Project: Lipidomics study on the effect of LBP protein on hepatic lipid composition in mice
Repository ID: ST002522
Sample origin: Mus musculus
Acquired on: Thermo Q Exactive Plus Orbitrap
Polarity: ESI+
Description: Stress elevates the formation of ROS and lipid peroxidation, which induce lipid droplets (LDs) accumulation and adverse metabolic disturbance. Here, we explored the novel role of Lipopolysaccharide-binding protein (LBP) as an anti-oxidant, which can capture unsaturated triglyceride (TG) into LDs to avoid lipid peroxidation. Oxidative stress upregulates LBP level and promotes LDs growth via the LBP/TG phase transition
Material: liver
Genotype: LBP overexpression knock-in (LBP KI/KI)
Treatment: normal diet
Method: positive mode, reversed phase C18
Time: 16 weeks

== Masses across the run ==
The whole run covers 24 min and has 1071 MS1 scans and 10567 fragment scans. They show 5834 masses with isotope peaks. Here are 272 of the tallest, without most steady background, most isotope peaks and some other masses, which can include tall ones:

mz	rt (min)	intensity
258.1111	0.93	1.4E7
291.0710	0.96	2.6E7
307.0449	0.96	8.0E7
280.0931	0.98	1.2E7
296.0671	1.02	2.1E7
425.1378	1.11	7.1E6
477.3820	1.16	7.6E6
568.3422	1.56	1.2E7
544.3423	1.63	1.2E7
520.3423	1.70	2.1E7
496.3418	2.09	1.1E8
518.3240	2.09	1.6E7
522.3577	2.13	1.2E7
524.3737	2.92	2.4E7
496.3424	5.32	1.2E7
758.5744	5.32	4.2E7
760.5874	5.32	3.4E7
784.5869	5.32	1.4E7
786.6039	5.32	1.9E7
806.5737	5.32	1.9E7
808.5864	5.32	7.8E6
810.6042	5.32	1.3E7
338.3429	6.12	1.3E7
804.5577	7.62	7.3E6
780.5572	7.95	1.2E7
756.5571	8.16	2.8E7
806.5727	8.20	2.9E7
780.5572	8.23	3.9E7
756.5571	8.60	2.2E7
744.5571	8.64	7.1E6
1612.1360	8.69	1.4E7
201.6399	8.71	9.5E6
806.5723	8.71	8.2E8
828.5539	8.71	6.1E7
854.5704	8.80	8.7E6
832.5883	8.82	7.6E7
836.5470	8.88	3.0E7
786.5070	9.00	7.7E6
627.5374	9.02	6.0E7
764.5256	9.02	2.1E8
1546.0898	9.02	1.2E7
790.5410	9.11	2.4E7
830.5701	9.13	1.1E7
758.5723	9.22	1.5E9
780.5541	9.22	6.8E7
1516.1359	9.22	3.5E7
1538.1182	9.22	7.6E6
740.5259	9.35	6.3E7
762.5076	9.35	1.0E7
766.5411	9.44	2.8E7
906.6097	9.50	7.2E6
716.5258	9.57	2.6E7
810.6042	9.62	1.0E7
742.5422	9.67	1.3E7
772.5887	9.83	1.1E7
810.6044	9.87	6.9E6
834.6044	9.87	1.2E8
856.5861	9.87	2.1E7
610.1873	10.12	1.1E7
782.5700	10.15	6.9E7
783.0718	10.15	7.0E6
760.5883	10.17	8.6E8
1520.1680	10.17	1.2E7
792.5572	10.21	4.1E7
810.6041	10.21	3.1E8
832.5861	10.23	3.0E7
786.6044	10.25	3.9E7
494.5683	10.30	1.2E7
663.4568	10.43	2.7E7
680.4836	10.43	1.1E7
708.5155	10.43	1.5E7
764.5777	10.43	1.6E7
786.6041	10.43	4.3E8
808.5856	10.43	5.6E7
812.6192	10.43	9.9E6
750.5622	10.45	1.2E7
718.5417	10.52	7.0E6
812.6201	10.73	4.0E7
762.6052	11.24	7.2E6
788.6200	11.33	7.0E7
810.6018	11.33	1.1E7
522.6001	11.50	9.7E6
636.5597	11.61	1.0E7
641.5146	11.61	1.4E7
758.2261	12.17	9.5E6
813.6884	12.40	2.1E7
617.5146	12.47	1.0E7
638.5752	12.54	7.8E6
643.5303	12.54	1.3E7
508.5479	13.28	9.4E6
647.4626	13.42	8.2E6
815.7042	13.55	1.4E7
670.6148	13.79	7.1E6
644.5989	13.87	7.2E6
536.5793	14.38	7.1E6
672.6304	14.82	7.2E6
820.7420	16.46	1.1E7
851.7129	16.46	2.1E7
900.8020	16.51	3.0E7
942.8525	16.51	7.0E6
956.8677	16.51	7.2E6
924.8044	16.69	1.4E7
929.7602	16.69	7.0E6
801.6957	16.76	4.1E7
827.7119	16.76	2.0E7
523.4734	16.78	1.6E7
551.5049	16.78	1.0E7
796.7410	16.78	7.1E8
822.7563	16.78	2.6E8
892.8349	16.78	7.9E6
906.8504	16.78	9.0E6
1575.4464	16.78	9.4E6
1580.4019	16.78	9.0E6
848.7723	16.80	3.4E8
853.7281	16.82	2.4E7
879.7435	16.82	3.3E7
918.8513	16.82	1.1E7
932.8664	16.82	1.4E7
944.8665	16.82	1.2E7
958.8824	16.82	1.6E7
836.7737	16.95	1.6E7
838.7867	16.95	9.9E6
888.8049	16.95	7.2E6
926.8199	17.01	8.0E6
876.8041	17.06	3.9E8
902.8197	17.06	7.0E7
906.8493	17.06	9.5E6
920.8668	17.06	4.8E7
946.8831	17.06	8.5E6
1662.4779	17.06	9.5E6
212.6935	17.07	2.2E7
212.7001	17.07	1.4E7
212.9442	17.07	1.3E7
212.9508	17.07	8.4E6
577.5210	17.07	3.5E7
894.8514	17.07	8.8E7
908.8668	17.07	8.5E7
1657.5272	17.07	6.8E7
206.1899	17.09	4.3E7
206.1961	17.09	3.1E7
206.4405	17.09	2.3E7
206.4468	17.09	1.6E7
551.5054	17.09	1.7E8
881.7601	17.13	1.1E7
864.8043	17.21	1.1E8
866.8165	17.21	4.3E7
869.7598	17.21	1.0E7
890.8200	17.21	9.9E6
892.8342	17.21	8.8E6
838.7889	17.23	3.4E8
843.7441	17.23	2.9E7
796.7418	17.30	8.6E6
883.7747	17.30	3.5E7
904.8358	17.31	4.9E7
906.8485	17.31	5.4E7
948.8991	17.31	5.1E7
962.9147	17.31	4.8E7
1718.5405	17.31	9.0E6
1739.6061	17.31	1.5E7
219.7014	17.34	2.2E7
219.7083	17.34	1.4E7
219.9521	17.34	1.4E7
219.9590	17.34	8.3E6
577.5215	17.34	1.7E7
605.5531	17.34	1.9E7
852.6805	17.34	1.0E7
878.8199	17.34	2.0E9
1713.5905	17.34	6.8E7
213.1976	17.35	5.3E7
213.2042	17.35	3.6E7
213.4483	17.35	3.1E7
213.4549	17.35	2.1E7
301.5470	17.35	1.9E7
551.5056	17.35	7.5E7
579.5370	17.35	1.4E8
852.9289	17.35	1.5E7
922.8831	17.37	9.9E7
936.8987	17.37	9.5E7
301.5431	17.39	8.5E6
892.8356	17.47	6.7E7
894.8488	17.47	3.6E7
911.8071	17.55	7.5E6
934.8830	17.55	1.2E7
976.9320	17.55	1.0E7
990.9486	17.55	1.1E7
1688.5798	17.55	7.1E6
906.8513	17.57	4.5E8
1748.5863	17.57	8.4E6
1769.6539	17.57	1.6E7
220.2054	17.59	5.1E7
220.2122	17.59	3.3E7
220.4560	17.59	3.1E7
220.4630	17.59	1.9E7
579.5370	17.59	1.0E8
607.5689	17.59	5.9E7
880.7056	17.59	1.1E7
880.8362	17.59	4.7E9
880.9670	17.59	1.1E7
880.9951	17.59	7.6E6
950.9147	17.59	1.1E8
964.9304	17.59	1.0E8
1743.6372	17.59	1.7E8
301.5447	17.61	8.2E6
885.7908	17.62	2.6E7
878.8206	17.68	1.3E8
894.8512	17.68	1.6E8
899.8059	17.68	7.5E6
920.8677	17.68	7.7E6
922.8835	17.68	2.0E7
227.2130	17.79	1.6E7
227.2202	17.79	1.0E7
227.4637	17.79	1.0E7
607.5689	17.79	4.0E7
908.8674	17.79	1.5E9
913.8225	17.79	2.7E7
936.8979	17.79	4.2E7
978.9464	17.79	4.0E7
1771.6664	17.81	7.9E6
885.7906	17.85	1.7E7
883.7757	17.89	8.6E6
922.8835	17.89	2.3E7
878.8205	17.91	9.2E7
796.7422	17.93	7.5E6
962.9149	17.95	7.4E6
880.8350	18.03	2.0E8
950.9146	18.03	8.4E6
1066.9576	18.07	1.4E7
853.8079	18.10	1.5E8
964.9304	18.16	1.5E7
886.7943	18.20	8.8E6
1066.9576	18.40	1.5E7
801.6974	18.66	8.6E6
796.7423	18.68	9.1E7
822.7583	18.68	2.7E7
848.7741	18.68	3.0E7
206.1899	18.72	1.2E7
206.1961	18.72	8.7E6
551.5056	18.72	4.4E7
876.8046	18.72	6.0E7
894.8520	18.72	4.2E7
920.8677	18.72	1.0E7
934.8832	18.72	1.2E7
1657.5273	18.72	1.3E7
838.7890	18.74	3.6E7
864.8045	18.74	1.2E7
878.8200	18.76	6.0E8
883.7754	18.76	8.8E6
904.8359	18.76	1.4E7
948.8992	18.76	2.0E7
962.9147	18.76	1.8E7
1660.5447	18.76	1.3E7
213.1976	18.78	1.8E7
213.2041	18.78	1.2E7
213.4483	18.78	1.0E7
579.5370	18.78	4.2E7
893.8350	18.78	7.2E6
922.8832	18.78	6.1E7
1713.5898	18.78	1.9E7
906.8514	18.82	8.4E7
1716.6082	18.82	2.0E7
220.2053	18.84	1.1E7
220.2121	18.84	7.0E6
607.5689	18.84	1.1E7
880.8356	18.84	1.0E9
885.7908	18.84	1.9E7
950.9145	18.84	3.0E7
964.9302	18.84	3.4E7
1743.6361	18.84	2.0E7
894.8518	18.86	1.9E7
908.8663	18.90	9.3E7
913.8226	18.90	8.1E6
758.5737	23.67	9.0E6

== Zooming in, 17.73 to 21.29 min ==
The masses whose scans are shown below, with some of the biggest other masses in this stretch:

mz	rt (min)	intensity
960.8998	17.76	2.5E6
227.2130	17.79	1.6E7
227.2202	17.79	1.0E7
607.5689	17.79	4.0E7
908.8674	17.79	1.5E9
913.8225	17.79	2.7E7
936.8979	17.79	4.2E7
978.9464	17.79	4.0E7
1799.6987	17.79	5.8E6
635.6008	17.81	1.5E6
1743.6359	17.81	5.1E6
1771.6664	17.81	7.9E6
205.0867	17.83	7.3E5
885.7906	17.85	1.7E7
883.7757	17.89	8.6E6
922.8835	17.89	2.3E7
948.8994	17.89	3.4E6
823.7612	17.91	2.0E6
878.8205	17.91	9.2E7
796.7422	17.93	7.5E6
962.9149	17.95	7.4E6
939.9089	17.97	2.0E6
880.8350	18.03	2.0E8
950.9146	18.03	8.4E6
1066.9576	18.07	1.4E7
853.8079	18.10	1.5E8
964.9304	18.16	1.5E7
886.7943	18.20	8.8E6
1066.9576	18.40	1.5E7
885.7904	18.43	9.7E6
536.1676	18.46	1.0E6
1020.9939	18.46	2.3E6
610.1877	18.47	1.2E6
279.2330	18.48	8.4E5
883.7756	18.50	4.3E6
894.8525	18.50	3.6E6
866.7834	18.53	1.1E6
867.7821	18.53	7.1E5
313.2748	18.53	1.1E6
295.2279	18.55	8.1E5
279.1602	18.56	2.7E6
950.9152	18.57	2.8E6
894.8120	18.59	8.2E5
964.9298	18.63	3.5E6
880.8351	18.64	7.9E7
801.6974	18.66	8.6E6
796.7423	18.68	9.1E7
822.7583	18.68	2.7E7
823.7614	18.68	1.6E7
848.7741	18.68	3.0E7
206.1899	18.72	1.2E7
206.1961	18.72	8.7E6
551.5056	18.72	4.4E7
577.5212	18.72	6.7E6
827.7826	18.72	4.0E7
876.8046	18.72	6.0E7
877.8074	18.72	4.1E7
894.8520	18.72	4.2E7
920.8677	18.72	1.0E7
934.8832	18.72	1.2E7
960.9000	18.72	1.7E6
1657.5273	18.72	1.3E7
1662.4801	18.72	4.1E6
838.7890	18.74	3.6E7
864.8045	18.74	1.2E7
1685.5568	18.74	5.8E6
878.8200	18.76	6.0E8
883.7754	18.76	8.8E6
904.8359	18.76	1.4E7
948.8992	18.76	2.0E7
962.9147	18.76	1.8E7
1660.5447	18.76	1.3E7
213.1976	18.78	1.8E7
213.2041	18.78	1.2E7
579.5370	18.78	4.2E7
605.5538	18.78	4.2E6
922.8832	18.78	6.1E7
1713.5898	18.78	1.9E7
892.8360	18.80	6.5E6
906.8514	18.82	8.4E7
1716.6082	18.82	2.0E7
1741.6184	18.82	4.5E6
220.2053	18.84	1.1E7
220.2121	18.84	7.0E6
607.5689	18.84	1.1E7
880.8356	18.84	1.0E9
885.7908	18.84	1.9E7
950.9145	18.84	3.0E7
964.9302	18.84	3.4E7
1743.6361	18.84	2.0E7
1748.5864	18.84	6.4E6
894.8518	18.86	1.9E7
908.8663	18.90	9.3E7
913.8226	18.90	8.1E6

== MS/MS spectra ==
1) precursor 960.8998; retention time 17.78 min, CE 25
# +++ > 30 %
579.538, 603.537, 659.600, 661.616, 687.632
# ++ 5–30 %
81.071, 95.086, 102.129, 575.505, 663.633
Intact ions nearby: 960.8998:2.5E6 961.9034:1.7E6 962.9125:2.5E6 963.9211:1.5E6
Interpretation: Assigned product ions: 687.632 C45H83O4+, 663.633 C43H83O4+, 661.616 C43H81O4+, 579.538 C37H71O4+, 95.086 C7H11+, 81.071 C6H9+. The ion is C61H118NO6+. (p = 1.00) Likely class: Glycerolipids.

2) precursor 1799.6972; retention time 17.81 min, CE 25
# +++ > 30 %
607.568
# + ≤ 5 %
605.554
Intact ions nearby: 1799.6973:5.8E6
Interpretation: The ion is C114H224NO12+. Another ion of the same compound would help confirm this. Much of the strong signal is not assigned to this ion.

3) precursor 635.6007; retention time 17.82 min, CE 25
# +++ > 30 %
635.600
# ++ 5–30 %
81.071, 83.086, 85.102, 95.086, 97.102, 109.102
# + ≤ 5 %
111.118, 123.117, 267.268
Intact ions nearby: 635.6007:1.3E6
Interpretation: Formula candidates: C41H79O4+ 0.86. Top candidate: [M+H]+ of C41H78O4. Under C41H79O4+: peaks explained: 109.102 C8H13+, 97.102 C7H13+, 95.086 C7H11+, 85.102 C6H13+. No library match.

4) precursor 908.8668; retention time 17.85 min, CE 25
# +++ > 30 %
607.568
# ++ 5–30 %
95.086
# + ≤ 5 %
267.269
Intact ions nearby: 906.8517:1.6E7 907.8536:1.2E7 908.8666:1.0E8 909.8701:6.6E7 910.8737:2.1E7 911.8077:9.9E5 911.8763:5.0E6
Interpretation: Level 3: TG 54:0 | C57H110O6 | [M+NH4]+. Only the total of carbons and double bonds is known.

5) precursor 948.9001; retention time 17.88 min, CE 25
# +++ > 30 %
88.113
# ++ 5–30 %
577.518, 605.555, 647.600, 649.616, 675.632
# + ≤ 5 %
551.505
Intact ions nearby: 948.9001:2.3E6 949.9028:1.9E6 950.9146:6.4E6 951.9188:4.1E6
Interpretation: The ion is C60H118NO6+. (p = 0.99) Likely class: Glycerolipids.

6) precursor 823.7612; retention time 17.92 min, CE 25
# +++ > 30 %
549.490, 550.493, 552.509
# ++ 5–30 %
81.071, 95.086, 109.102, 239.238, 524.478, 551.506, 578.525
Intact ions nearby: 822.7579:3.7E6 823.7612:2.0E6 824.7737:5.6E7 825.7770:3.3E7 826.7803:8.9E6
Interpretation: The ion is C51H100NO6+. The selected precursor is its M+1 isotope peak.

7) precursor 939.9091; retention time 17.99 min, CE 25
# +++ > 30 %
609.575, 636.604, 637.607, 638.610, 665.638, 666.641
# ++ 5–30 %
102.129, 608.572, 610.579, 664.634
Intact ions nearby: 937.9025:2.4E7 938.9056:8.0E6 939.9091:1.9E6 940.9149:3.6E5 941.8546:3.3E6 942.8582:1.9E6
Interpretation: The ion is C58H119N2O6+. Another ion of the same compound would help confirm this. (p = 0.97)

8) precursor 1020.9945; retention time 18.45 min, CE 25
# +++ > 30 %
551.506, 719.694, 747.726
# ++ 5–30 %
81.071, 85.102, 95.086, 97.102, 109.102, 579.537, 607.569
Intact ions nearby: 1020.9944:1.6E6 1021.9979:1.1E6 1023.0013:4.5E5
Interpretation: Peaks explained: 579.537 C37H71O4+, 109.102 C8H13+, 97.102 C7H13+, 95.086 C7H11+, 85.102 C6H13+, 81.071 C6H9+. [M+NH4]+ of TG 62:0, C65H126O6 (rule-based lipid annotation). Only the total of carbons and double bonds is known.

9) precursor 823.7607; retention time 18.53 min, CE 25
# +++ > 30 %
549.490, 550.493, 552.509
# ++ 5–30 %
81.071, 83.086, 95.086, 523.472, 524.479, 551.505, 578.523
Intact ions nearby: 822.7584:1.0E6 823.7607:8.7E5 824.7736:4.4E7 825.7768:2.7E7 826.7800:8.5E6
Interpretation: Ion formula probably C51H100NO6+. The selected precursor is its M+1 isotope peak.

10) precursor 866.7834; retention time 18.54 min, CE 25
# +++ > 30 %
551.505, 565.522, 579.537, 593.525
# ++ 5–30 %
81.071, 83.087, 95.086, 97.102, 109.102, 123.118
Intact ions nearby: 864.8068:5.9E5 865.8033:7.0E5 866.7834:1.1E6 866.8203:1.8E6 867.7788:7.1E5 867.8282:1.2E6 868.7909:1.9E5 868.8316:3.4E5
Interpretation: Assigned ions: 565.522 C36H69O4+, 95.086 C7H11+. The ion is C53H104NO7+. The spectrum may be mixed.

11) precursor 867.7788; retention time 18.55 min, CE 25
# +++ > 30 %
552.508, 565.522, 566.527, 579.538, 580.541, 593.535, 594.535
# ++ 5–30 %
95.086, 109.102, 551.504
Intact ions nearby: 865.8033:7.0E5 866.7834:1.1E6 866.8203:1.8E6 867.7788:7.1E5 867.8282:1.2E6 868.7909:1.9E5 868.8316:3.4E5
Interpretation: Low-mass fragments fit 109.102 C8H13+, 95.086 C7H11+. No confident formula. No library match. The spectrum may be mixed.

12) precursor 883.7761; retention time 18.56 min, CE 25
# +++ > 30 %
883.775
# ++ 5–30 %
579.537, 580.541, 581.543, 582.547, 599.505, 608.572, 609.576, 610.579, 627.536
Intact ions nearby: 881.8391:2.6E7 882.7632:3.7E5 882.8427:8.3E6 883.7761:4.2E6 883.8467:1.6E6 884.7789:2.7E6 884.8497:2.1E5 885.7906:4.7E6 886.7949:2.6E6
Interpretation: Fragment formulas: 627.536 C39H72NaO4+, 599.505 C37H68NaO4+, 579.537 C35H72NaO4+. Ion formula probably C55H104NaO6+.

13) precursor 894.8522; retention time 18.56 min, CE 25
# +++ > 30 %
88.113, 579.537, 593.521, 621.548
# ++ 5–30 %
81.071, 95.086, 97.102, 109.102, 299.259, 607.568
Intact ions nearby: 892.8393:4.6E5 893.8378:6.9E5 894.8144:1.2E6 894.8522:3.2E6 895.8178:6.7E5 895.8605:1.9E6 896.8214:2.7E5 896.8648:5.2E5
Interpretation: The ion is C56H112NO6+. This scan alone may not settle the call.

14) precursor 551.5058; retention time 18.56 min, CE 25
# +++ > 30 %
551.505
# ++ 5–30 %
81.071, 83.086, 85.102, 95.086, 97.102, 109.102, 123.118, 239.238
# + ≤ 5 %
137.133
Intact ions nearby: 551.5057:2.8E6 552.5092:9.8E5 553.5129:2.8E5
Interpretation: Fragment formulas: 109.102 C8H13+, 95.086 C7H11+, 85.102 C6H13+. The ion is C35H67O4+. (p = 1.00)

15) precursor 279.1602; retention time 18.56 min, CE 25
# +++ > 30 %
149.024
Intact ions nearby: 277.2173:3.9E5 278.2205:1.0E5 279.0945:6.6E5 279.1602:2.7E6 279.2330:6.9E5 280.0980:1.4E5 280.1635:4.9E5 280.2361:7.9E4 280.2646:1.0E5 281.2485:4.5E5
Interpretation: Likely formula C16H22O4 ([M+H]+, ion C16H23O4+). (p = 0.99)

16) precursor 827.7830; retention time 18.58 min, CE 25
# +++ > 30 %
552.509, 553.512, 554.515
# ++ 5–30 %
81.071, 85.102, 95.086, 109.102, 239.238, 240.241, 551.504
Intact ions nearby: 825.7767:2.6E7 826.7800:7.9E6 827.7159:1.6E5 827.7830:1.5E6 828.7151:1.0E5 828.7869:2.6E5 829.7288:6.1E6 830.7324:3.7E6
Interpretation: Low-mass fragments fit 109.102 C8H13+, 95.086 C7H11+, 85.102 C6H13+, 81.071 C6H9+. No confident formula. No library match.

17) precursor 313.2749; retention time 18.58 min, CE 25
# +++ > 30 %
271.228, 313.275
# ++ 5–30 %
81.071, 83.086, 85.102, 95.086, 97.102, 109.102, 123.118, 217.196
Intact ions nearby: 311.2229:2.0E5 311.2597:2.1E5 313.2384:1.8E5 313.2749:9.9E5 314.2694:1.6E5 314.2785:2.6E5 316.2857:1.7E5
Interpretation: Fragments: 123.118 C9H15+, 109.102 C8H13+, 95.086 C7H11+, 85.102 C6H13+, 83.086 C6H11+, 81.071 C6H9+. The ion is C19H37O3+. Possibly formed in the source. (p = 0.99)

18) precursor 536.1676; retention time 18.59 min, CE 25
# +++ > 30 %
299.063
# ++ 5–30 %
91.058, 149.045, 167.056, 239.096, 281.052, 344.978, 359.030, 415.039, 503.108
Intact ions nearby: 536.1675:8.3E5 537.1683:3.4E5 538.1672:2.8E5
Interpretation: Reads as siloxane background ion. (p = 0.95)

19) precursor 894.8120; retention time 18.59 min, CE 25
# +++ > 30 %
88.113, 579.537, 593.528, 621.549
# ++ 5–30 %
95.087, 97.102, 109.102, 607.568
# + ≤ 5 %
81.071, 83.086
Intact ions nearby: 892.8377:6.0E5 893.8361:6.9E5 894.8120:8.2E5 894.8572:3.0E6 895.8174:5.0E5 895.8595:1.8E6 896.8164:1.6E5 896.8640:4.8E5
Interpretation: Low-mass fragments fit 109.102 C8H13+, 97.102 C7H13+, 95.087 C7H11+, 88.113 C5H14N+. No confident formula. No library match. The spectrum may be mixed.

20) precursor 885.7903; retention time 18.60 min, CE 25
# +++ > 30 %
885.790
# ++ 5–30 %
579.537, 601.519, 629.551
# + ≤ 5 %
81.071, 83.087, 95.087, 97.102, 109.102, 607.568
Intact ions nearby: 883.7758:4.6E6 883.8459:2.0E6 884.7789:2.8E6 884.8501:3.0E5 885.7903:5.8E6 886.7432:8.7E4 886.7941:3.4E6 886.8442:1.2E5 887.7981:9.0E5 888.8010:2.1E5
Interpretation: Low-mass fragments fit 109.102 C8H13+, 97.102 C7H13+, 95.087 C7H11+, 83.087 C6H11+, 81.071 C6H9+. No confident formula. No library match.

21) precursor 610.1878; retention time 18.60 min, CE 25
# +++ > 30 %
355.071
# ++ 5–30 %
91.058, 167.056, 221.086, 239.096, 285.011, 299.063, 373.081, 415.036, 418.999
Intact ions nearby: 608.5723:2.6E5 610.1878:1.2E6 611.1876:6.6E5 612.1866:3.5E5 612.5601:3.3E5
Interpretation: Reads as siloxane background ion. (p = 0.95)

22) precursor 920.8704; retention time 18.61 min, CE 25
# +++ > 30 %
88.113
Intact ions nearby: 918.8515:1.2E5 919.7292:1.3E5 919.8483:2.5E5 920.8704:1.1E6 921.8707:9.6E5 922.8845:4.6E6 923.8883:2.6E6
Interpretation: Ion formula probably C58H114NO6+. This scan alone may not settle the call. (p = 0.79)

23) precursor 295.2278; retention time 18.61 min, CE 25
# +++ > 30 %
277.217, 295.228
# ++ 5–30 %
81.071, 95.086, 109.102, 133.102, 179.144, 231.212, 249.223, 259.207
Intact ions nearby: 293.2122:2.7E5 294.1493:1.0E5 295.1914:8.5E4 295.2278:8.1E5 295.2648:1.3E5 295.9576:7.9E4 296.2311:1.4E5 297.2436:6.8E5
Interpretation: Neutral losses: H2O to 277.217, 2 H2O to 259.207, CH2O2 to 249.223, CH2O2 + H2O to 231.212. Assigned product ions: 249.223 C17H29O+, 231.212 C17H27+. Likely formula C18H30O3 ([M+H]+, ion C18H31O3+).

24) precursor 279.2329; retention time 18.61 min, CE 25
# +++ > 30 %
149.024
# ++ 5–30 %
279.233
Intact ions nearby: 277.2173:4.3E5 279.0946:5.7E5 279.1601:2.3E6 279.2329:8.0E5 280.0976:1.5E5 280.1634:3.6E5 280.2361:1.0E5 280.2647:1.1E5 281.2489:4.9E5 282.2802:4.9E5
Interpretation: The ion is C18H31O2+. This scan alone may not settle the call. Much of the strong signal is not assigned to this ion. The spectrum may be mixed.

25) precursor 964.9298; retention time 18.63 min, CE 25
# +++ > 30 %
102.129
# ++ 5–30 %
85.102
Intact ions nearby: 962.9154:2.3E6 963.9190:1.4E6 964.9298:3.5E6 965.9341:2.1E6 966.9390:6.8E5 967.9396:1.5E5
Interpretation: Low-mass fragments fit 102.129 C6H16N+, 85.102 C6H13+. No confident formula. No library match.

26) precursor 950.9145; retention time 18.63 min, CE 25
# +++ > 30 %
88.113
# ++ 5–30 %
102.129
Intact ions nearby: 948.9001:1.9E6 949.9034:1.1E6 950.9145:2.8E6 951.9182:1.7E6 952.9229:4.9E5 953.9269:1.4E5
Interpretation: Ion formula probably C60H120NO6+. (p = 0.64)

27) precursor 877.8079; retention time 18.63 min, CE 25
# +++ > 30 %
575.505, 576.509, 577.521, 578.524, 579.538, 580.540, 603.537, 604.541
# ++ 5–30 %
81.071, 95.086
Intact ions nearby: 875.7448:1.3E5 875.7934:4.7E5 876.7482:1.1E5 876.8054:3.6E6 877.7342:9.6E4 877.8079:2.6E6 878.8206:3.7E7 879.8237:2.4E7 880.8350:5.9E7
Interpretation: The ion is C55H106NO6+. The selected precursor is its M+1 isotope peak.

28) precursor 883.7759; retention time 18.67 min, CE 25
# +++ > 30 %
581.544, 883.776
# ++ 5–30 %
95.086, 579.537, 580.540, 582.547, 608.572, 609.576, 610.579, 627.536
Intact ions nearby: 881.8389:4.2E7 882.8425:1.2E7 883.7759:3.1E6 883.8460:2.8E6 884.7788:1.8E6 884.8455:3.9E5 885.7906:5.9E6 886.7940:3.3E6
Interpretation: Assigned ions: 627.536 C39H72NaO4+, 579.537 C35H72NaO4+, 95.086 C7H11+. Ion formula probably C55H104NaO6+.

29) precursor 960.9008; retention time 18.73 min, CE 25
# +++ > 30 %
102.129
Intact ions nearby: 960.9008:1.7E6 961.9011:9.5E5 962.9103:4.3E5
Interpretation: Ion formula probably C61H118NO6+. (p = 0.59)

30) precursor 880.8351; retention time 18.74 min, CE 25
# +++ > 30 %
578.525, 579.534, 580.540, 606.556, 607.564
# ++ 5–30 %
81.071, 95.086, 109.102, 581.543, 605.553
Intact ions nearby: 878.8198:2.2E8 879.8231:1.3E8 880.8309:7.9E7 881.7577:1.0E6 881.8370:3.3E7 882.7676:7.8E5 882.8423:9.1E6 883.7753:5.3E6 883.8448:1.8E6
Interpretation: Ion formula probably C55H110NO6+. Another ion of the same compound would help confirm this.

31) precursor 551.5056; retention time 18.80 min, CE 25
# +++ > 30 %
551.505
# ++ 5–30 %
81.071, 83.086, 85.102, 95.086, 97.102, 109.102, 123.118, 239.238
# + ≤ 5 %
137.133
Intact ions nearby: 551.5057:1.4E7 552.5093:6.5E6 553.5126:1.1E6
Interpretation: Fragment formulas: 109.102 C8H13+, 95.086 C7H11+, 85.102 C6H13+. The ion is C35H67O4+. (p = 1.00) Likely class: Glycerolipids.

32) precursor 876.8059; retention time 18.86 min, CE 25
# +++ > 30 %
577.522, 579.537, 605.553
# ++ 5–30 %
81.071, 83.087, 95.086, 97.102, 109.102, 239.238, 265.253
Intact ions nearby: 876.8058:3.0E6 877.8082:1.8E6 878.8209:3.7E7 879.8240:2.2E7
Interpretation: Peaks explained: 109.102 C8H13+, 97.102 C7H13+, 95.086 C7H11+, 83.087 C6H11+, 81.071 C6H9+. The ion is C55H106NO6+.

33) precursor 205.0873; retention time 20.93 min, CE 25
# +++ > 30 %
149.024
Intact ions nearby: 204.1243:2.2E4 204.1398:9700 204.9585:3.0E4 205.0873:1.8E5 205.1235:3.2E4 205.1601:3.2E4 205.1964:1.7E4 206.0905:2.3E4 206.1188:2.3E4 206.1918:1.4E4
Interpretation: Neutral losses: C4H8 to 149.024. Ion formula probably C12H13O3+. (p = 0.55).
Possible structures for C12H14O4 [M+H-H2O]+ (probability):
- Diethyl phthalate, CCOC(=O)c1ccccc1C(=O)OCC (0.27)
- not listed (0.73)

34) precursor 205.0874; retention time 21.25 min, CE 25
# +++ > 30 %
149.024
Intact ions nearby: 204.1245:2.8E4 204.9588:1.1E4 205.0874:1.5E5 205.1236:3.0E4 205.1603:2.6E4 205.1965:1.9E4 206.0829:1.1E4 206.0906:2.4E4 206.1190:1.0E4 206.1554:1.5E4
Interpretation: Neutral losses: C4H8 to 149.024. Ion formula probably C12H13O3+. (p = 0.54).
Possible structures for C12H14O4 [M+H-H2O]+ (probability):
- Diethyl phthalate, CCOC(=O)c1ccccc1C(=O)OCC (0.27)
- not listed (0.73)

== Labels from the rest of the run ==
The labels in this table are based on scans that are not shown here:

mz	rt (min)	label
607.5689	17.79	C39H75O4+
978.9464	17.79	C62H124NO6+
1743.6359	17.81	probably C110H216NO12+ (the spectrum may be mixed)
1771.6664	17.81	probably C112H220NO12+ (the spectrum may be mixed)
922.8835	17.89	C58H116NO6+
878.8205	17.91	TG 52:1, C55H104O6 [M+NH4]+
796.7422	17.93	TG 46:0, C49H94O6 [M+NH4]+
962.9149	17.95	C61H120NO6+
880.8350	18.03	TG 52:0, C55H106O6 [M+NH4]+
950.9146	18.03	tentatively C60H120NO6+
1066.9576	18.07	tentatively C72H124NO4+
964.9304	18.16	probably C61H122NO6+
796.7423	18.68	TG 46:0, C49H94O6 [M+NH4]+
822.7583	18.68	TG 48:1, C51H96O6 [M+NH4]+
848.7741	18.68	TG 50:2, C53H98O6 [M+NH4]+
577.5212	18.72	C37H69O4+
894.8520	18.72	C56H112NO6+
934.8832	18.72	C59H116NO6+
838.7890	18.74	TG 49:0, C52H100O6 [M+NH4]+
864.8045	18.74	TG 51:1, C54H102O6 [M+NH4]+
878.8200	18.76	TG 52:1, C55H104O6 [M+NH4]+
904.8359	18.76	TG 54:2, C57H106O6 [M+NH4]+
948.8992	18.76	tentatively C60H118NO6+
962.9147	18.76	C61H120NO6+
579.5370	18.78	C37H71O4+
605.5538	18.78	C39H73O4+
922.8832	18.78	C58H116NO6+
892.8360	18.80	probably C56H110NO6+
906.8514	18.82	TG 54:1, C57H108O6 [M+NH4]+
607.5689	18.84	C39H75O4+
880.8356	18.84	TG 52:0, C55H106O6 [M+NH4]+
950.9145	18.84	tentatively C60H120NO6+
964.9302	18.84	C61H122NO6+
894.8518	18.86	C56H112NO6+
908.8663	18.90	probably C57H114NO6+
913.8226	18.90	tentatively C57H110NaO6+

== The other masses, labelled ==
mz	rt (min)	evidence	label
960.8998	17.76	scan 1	C61H118NO6+
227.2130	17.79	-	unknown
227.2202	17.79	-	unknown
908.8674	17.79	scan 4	TG 54:0, C57H110O6 [M+NH4]+
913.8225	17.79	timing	probably [M+Na]+ of the molecule that gives 908.8674 (TG 54:0)
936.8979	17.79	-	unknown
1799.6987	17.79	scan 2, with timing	probably [2M+NH4]+ of the molecule that gives 908.8674 (TG 54:0)
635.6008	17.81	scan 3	unknown
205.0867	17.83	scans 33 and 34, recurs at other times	tentatively C12H13O3+ (perhaps background, or a peak's tail)
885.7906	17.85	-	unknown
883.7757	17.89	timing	probably [M+Na]+ of the molecule that gives 878.8205 (TG 52:1)
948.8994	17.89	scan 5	C60H118NO6+
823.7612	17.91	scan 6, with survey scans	probably an isotope peak of 822.7578
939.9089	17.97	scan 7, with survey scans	probably an isotope peak of 936.8988, and not the ion that its scan alone suggests
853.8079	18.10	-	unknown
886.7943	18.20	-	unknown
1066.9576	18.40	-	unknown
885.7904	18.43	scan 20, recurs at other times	unknown (perhaps background, or a peak's tail)
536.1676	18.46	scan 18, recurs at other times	probably a siloxane background ion (perhaps background, or a peak's tail)
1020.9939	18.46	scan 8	TG 62:0, C65H126O6 [M+NH4]+
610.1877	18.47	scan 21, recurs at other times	probably a siloxane background ion (perhaps background, or a peak's tail)
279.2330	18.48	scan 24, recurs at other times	probably C18H31O2+ (the spectrum may be mixed) (perhaps background, or a peak's tail)
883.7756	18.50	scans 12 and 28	tentatively C55H104NaO6+
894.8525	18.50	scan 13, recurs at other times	probably C56H112NO6+ (perhaps background, or a peak's tail)
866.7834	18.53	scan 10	probably C53H104NO7+ (the spectrum may be mixed)
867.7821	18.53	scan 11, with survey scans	probably an isotope peak of 866.7834
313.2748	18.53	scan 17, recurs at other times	C19H37O3+ (perhaps background, or a peak's tail)
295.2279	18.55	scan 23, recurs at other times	probably C18H30O3 [M+H]+ (perhaps background, or a peak's tail)
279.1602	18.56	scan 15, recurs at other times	probably C16H22O4 [M+H]+ (perhaps background, or a peak's tail)
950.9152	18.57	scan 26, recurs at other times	tentatively C60H120NO6+ (perhaps background, or a peak's tail)
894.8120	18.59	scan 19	unknown
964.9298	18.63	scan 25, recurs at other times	unknown (perhaps background, or a peak's tail)
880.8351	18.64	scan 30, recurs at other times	tentatively C55H110NO6+ (perhaps background, or a peak's tail)
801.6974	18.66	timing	probably [M+Na]+ of the molecule that gives 796.7423 (TG 46:0)
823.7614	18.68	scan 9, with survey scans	probably an isotope peak of 822.7583
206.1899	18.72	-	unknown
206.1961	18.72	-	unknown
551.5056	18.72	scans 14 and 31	C35H67O4+
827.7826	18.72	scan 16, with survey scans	probably an isotope peak of 824.7736
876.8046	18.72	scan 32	probably C55H106NO6+
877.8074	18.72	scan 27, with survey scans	probably an isotope peak of 876.8046
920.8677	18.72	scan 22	tentatively C58H114NO6+
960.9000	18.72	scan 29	tentatively C61H118NO6+
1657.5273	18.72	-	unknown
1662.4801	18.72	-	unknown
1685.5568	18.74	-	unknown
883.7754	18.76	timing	probably [M+Na]+ of the molecule that gives 878.8200 (TG 52:1)
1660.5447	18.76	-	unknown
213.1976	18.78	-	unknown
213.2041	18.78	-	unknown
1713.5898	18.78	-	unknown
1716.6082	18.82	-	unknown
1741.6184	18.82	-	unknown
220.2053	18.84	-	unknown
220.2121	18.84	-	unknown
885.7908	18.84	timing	probably [M+Na]+ of the molecule that gives 880.8356 (TG 52:0)
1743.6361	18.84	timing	probably [2M+NH4]+ of the molecule that gives 880.8356 (TG 52:0)
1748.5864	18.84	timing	probably [2M+Na]+ of the molecule that gives 880.8356 (TG 52:0)

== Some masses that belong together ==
- At 17.79 min, 3 masses probably come from one molecule, TG 54:0 (C57H110O6): 908.8674 [M+NH4]+, 913.8225 [M+Na]+ and 1799.6987 [2M+NH4]+.
- At 17.91 min, 2 masses probably come from one molecule, TG 52:1 (C55H104O6): 878.8205 [M+NH4]+ and 883.7757 [M+Na]+.
- At 18.68 min, 2 masses probably come from one molecule, TG 46:0 (C49H94O6): 796.7423 [M+NH4]+ and 801.6974 [M+Na]+.
- At 18.76 min, 2 masses probably come from one molecule, TG 52:1 (C55H104O6): 878.8200 [M+NH4]+ and 883.7754 [M+Na]+.
- At 18.84 min, 4 masses probably come from one molecule, TG 52:0 (C55H106O6): 880.8356 [M+NH4]+, 885.7908 [M+Na]+, 1748.5864 [2M+Na]+ and 1743.6361 [2M+NH4]+.